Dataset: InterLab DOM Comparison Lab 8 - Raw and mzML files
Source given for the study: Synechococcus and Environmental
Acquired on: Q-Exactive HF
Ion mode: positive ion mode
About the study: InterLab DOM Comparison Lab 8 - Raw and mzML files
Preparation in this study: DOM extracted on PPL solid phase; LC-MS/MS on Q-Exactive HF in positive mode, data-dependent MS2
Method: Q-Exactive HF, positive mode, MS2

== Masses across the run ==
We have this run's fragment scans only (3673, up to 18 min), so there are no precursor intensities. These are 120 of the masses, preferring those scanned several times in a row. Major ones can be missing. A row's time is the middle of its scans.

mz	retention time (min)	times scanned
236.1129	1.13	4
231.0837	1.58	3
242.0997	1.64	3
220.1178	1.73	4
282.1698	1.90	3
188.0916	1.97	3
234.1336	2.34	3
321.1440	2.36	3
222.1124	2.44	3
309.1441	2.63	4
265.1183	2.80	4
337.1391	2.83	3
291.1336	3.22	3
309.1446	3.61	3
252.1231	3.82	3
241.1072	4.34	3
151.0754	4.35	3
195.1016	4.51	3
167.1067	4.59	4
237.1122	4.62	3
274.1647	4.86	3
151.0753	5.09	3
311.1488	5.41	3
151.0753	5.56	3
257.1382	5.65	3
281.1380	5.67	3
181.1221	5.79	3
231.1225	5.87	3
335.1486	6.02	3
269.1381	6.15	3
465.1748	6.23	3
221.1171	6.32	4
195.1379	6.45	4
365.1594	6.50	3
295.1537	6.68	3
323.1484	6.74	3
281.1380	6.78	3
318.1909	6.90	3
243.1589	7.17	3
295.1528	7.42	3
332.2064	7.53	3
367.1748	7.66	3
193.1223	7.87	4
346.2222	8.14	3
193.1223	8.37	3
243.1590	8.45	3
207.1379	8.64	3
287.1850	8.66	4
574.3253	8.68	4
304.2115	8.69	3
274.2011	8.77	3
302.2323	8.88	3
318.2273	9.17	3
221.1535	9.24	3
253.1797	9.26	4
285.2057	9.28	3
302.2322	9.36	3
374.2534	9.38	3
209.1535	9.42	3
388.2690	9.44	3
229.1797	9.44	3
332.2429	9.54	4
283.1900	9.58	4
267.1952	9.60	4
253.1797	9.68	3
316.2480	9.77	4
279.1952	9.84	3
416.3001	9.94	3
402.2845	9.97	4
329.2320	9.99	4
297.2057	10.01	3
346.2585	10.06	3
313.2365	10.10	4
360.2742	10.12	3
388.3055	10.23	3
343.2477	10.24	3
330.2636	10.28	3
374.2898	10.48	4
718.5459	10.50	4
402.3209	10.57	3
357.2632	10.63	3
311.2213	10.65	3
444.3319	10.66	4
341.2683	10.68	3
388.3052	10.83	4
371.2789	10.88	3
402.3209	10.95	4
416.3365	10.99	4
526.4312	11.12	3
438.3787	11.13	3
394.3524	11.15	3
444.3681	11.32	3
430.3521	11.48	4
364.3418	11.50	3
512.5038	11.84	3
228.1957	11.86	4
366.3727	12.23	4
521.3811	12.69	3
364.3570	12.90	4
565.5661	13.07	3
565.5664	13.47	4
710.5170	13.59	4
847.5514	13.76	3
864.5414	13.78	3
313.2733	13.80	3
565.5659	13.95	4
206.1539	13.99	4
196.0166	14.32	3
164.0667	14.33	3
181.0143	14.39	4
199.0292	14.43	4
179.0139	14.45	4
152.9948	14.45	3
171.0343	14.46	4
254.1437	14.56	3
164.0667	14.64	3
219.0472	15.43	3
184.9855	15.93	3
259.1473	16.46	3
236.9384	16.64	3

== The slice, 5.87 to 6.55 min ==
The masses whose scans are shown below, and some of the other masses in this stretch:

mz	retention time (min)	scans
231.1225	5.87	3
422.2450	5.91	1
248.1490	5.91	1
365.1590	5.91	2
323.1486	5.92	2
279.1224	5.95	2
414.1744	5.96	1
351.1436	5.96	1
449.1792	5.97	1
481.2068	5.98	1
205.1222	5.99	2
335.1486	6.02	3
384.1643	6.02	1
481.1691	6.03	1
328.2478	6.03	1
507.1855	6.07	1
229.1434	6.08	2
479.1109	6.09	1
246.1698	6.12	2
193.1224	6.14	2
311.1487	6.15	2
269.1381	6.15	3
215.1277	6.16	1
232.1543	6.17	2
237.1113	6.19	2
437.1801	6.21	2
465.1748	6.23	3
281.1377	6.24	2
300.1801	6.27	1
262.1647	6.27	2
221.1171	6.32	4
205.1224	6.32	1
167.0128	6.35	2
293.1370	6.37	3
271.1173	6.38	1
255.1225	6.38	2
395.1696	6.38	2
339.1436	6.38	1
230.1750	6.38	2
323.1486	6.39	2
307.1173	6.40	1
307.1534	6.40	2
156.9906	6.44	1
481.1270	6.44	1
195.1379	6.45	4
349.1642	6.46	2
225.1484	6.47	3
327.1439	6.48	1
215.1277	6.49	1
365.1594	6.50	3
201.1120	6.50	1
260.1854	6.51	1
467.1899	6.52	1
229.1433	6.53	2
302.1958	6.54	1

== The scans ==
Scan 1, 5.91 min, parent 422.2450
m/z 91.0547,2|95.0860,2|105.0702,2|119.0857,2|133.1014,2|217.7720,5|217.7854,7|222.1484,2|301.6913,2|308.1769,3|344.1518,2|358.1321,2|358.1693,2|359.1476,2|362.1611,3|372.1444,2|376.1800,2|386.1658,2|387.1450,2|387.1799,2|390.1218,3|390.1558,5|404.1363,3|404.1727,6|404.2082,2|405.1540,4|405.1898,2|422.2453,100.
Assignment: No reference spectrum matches. No confident formula. Fragments with one fitting formula: 133.1014 C10H13+, 119.0857 C9H11+, 105.0702 C8H9+, 95.0860 C7H11+, 91.0547 C7H7+. Often a marker: 91.0547 (benzyl or tropylium); isomers are possible.

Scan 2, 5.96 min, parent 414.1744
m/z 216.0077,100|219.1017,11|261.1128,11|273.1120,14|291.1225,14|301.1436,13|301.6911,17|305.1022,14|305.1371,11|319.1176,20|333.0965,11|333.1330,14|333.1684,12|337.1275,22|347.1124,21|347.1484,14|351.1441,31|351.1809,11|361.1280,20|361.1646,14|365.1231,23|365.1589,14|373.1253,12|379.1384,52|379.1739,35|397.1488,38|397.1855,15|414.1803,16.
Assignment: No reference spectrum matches. No confident formula. Losses from the precursor: NH3 to 397.1488, H2O + NH3 to 379.1384.

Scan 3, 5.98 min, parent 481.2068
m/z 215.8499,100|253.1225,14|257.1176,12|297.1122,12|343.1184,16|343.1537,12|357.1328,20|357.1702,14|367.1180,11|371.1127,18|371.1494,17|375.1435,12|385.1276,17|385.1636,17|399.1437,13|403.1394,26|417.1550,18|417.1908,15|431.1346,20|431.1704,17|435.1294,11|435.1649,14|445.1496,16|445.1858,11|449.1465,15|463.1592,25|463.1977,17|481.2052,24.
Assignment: C24H33O10+; most likely C24H32O10 as [M+H]+. No structure assigned.

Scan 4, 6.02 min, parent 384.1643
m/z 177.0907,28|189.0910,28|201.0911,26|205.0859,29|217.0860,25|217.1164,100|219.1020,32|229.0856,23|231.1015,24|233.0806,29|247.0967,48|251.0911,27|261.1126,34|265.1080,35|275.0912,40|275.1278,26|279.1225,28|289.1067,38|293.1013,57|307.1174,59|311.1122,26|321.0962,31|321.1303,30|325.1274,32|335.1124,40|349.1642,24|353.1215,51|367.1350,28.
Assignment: Reads as calcium adduct ion (CaC18H32O4S+).

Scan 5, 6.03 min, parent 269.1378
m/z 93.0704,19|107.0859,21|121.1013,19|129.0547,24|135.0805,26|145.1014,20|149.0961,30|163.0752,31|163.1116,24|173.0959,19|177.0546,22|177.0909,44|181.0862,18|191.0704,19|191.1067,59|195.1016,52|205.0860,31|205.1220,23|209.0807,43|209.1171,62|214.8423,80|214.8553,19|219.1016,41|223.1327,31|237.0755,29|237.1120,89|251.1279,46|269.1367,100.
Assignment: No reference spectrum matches. No confident formula. Losses from the precursor: H2O to 251.1279, CH4O to 237.1120, CH2O2 to 223.1327, C2H4O2 to 209.1171. Fragments with one fitting formula: 163.1116 C11H15O+, 149.0961 C10H13O+, 145.1014 C11H13+, 135.0805 C9H11O+, 129.0547 C6H9O3+, 121.1013 C9H13+, 107.0859 C8H11+, 93.0704 C7H9+.

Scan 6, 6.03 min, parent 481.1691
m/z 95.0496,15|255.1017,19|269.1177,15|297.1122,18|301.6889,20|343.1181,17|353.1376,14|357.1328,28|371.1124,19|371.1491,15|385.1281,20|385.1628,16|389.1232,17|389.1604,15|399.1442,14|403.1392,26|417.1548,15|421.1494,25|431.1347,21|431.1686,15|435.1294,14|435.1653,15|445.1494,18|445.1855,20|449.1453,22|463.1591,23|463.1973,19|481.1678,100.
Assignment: Reads as metal adduct ion.

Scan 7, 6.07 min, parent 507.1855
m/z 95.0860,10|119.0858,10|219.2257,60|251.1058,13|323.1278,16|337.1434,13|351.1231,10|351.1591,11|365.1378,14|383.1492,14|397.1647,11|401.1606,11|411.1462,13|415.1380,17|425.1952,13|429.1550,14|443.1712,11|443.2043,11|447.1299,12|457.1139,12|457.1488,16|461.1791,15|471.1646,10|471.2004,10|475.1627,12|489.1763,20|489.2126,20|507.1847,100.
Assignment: C25H31O11+; most likely C25H30O11 as [M+H]+. No structure assigned.

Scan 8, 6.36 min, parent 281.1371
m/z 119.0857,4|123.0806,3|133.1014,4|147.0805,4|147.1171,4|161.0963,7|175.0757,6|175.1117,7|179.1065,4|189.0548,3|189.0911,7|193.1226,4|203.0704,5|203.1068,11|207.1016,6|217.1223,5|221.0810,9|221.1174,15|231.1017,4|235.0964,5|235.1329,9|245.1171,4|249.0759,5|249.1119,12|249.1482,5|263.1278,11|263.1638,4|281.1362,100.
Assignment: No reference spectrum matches. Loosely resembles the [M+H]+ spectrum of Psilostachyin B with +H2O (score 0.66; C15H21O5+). No confident formula. Losses from the precursor: H2O to 263.1278, CH4O to 249.1119, CH2O2 to 235.1329, C2H4O2 to 221.1174. Fragments with one fitting formula: 147.1171 C11H15+, 133.1014 C10H13+, 123.0806 C8H11O+, 119.0857 C9H11+.

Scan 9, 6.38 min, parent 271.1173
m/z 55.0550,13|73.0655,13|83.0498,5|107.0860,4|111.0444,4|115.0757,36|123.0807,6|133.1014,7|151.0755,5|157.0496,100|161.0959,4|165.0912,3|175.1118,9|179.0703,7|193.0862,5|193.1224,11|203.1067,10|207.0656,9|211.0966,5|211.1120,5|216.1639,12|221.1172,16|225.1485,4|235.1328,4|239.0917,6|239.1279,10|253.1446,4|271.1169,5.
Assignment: Tentative composition C13H19O6+.
Annotated peaks:
- 271.1169: C13H19O6+ (precursor)
- 239.0917: C12H15O5+
- 211.0966: C11H15O4+
- 207.0656: C11H11O4+
- 193.1224: C12H17O2+
- 193.0862: C11H13O3+
- 179.0703: C10H11O3+
- 175.1118: C12H15O+
- 161.0959: C11H13O+
- 157.0496: C7H9O4+
- 151.0755: C9H11O2+
- 133.1014: C10H13+
- 123.0807: C8H11O+
- 115.0757: C6H11O2+
- 111.0444: C6H7O2+
- 83.0498: C5H7O+
- 73.0655: C4H9O+
- 55.0550: C4H7+

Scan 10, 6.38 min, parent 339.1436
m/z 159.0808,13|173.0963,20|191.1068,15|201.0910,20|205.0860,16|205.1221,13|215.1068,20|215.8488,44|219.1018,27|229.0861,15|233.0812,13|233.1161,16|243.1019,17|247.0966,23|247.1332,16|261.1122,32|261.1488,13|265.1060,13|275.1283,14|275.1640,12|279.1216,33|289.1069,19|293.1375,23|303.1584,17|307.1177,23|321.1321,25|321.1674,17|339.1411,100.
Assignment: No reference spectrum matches. No confident formula. Losses from the precursor: CH4O to 307.1177, CH2O2 + H2O to 275.1283, C6H12O6 to 159.0808.

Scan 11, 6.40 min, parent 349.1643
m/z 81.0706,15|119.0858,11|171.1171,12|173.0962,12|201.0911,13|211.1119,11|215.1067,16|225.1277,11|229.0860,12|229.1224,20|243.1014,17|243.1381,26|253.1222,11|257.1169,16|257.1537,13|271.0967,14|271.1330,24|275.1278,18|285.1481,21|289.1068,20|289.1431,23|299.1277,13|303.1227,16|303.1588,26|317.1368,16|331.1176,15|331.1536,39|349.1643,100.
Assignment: C19H25O6+; most likely C19H24O6 as [M+H]+. No structure assigned.
Annotated peaks:
- 349.1643: C19H25O6+ (precursor)
- 303.1588: C18H23O4+
- 303.1227: C17H19O5+
- 299.1277: C18H19O4+
- 289.1068: C16H17O5+
- 275.1278: C16H19O4+
- 271.1330: C17H19O3+
- 271.0967: C16H15O4+
- 257.1537: C17H21O2+
- 257.1169: C16H17O3+
- 253.1222: C17H17O2+
- 243.1381: C16H19O2+
- 243.1014: C15H15O3+
- 229.1224: C15H17O2+
- 229.0860: C14H13O3+
- 225.1277: C16H17O+
- 215.1067: C14H15O2+
- 211.1119: C15H15O+
- 201.0911: C13H13O2+
- 173.0962: C12H13O+
- 171.1171: C13H15+
- 119.0858: C9H11+
- 81.0706: C6H9+

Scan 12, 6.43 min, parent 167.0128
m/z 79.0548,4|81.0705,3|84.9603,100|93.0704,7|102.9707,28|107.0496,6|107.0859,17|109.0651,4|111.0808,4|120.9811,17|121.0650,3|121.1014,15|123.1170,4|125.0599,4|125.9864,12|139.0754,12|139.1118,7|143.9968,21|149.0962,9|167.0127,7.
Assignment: Reads as calcium adduct ion (CaC5H7N2O2+).

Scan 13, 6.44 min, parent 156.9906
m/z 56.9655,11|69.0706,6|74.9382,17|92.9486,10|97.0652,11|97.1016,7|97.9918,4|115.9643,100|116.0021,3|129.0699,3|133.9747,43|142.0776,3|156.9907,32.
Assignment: Reads as inorganic or metal-containing ion.

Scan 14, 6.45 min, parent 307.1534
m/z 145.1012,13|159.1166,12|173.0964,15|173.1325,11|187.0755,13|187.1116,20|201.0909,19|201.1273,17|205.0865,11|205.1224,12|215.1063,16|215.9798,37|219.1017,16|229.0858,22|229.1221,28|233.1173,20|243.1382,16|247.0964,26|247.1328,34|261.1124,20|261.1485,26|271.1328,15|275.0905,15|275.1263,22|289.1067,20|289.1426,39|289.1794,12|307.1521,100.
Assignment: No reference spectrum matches. No confident formula. Losses from the precursor: H2O to 289.1426, CH2O2 to 261.1485, C2H6O to 261.1124, C2H4O2 to 247.1328. Fragments with one fitting formula: 173.1325 C13H17+, 145.1012 C11H13+.

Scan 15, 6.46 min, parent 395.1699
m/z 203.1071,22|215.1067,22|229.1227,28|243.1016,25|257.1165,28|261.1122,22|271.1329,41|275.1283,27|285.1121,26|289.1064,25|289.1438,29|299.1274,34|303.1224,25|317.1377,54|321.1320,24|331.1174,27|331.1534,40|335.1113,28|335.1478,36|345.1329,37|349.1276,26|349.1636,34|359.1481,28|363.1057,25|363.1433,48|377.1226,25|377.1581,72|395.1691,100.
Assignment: C20H27O8+; most likely C20H26O8 as [M+H]+. No structure assigned.

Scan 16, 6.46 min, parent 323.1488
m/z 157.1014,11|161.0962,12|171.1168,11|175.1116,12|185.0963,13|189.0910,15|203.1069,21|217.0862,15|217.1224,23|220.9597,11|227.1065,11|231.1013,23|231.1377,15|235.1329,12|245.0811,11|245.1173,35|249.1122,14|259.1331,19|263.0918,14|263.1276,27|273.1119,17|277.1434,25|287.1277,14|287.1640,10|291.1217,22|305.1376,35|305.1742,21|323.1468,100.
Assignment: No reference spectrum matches. No confident formula. Losses from the precursor: 2 H2O to 287.1277, CH2O2 to 277.1434, C2H4O2 to 263.1276, CH2O2 + H2O to 259.1331. Fragments with one fitting formula: 171.1168 C13H15+, 157.1014 C12H13+.

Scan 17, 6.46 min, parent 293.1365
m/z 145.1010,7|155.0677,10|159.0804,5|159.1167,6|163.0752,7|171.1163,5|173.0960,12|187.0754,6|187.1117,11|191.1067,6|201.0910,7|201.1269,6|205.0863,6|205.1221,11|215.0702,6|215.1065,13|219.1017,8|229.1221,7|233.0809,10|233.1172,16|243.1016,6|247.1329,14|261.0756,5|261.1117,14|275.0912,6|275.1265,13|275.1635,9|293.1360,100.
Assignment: Tentative composition C14H22NaO5+. Another ion of the same compound would help confirm this.
Annotated peaks:
- 293.1360: C14H22NaO5+ (precursor)
- 275.1265: C14H20NaO4+
- 233.1172: C14H17O3+
- 219.1017: C13H15O3+
- 215.1065: C14H15O2+
- 205.1221: C13H17O2+
- 205.0863: C12H13O3+
- 201.1269: C14H17O+
- 201.0910: C13H13O2+
- 191.1067: C12H15O2+
- 187.1117: C13H15O+
- 187.0754: C12H11O2+
- 173.0960: C12H13O+
- 171.1163: C13H15+
- 163.0752: C10H11O2+
- 159.1167: C12H15+
- 159.0804: C11H11O+
- 155.0677: C6H12NaO3+
- 145.1010: C11H13+

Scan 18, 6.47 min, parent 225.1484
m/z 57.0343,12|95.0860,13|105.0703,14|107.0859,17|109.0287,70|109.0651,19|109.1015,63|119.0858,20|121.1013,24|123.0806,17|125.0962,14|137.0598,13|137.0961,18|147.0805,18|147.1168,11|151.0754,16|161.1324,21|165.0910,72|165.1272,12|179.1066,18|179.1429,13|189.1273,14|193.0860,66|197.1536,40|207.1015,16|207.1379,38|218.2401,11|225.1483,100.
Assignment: C13H21O3+; most likely C13H20O3 as [M+H]+. No structure assigned.
Annotated peaks:
- 225.1483: C13H21O3+ (precursor)
- 207.1379: C13H19O2+
- 197.1536: C12H21O2+
- 189.1273: C13H17O+
- 179.1429: C12H19O+
- 179.1066: C11H15O2+
- 165.1272: C11H17O+
- 165.0910: C10H13O2+
- 161.1324: C12H17+
- 151.0754: C9H11O2+
- 147.1168: C11H15+
- 147.0805: C10H11O+
- 137.0961: C9H13O+
- 137.0598: C8H9O2+
- 125.0962: C8H13O+
- 123.0806: C8H11O+
- 121.1013: C9H13+
- 119.0858: C9H11+
- 109.1015: C8H13+
- 109.0651: C7H9O+
- 109.0287: C6H5O2+
- 107.0859: C8H11+
- 105.0703: C8H9+
- 95.0860: C7H11+
- 57.0343: C3H5O+

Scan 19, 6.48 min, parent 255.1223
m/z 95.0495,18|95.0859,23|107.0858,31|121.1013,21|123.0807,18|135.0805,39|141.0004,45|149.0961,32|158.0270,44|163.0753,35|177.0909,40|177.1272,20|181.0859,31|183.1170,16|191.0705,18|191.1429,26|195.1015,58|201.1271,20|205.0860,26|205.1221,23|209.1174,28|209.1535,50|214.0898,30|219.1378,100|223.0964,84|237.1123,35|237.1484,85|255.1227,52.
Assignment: Composition C13H19O5+; not identified further.
Annotated peaks:
- 255.1227: C13H19O5+ (precursor)
- 237.1123: C13H17O4+
- 223.0964: C12H15O4+
- 209.1174: C12H17O3+
- 205.0860: C12H13O3+
- 195.1015: C11H15O3+
- 191.0705: C11H11O3+
- 181.0859: C10H13O3+
- 177.1272: C12H17O+
- 177.0909: C11H13O2+
- 163.0753: C10H11O2+
- 149.0961: C10H13O+
- 135.0805: C9H11O+
- 123.0807: C8H11O+
- 121.1013: C9H13+
- 107.0858: C8H11+
- 95.0859: C7H11+
- 95.0495: C6H7O+

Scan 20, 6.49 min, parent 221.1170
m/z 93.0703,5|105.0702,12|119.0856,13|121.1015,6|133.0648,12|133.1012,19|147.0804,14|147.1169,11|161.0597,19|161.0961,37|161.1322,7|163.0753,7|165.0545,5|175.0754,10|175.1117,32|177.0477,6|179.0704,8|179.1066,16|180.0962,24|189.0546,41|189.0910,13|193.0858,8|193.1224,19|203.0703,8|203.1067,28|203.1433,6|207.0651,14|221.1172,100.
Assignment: Composition C13H17O3+; not identified further.
Annotated peaks:
- 221.1172: C13H17O3+ (precursor)
- 203.1067: C13H15O2+
- 193.1224: C12H17O2+
- 193.0858: C11H13O3+
- 189.0910: C12H13O2+
- 179.1066: C11H15O2+
- 179.0704: C10H11O3+
- 175.1117: C12H15O+
- 175.0754: C11H11O2+
- 165.0545: C9H9O3+
- 163.0753: C10H11O2+
- 161.0961: C11H13O+
- 161.0597: C10H9O2+
- 147.1169: C11H15+
- 147.0804: C10H11O+
- 133.1012: C10H13+
- 133.0648: C9H9O+
- 121.1015: C9H13+
- 119.0856: C9H11+
- 105.0702: C8H9+
- 93.0703: C7H9+

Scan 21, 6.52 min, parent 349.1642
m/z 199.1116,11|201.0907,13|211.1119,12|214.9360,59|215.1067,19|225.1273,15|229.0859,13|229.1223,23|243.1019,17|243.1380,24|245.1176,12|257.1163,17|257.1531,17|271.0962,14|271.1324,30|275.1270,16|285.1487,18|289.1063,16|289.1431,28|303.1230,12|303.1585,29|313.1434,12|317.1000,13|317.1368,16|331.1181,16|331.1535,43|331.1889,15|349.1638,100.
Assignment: C19H25O6+; most likely C19H24O6 as [M+H]+. No structure assigned.
Annotated peaks:
- 349.1638: C19H25O6+ (precursor)
- 313.1434: C19H21O4+
- 303.1230: C17H19O5+
- 289.1431: C17H21O4+
- 285.1487: C18H21O3+
- 271.0962: C16H15O4+
- 245.1176: C15H17O3+
- 243.1380: C16H19O2+
- 243.1019: C15H15O3+
- 229.1223: C15H17O2+
- 229.0859: C14H13O3+
- 225.1273: C16H17O+
- 215.1067: C14H15O2+
- 211.1119: C15H15O+
- 201.0907: C13H13O2+
- 199.1116: C14H15O+

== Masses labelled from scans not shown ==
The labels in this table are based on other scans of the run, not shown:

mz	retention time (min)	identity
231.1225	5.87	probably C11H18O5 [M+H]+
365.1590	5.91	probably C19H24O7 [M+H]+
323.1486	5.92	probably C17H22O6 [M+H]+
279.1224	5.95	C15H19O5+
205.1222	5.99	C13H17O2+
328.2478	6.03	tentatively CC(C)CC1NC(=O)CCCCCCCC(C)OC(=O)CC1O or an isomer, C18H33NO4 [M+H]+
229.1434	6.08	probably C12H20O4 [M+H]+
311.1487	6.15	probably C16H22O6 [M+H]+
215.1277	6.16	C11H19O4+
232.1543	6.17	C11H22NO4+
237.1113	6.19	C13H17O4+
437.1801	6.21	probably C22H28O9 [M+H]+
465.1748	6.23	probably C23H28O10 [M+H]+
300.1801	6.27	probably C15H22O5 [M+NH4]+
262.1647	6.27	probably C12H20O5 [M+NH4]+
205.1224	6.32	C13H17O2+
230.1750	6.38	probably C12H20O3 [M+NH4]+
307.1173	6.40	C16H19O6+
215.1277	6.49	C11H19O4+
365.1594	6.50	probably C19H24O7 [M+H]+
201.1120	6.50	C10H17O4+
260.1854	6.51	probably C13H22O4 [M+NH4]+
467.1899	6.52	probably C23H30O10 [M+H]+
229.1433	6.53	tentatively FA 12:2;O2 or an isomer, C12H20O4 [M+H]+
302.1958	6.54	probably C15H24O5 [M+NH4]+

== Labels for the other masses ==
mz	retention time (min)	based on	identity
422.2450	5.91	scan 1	unlabelled
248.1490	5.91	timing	probably [M+NH4]+ of the molecule that gives 231.1225 (C11H18O5)
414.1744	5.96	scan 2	unlabelled
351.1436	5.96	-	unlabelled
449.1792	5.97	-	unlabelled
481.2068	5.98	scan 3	probably C24H32O10 [M+H]+
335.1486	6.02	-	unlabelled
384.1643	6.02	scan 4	probably a calcium adduct ion
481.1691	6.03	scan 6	probably a metal adduct ion
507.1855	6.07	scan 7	probably C25H30O11 [M+H]+
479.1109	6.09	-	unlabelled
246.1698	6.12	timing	probably [M+NH4]+ of the molecule that gives 229.1434 (C12H20O4)
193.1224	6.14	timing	probably [M+H-2H2O]+ of the molecule that gives 229.1434 (C12H20O4)
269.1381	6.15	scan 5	unlabelled
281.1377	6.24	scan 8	unlabelled
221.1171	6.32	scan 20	C13H17O3+
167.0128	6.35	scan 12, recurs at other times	probably a calcium adduct ion (perhaps background, or a peak's tail)
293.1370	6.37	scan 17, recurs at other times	tentatively C14H22NaO5+ (perhaps background, or a peak's tail)
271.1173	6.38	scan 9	tentatively C13H19O6+
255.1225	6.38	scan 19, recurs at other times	C13H19O5+ (perhaps background, or a peak's tail)
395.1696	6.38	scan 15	probably C20H26O8 [M+H]+
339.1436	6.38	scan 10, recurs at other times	unlabelled (perhaps background, or a peak's tail)
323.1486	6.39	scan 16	unlabelled
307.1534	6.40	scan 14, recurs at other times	unlabelled (perhaps background, or a peak's tail)
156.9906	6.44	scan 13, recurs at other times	probably an inorganic or metal-containing ion (perhaps background, or a peak's tail)
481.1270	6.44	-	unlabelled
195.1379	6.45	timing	probably [M+H-H2O]+ of the molecule that gives 230.1750 (C12H20O3)
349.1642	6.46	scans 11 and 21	probably C19H24O6 [M+H]+
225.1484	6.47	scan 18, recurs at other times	probably C13H20O3 [M+H]+ (perhaps background, or a peak's tail)
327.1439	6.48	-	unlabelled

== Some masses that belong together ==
- At 5.87 min, 2 masses probably come from one molecule, C11H18O5: 231.1225 [M+H]+ and 248.1490 [M+NH4]+.
- At 6.08 min, 3 masses probably come from one molecule, C12H20O4: 229.1434 [M+H]+, 246.1698 [M+NH4]+ and 193.1224 [M+H-2H2O]+.
- At 6.38 min, 2 masses probably come from one molecule, C12H20O3: 230.1750 [M+NH4]+ and 195.1379 [M+H-H2O]+.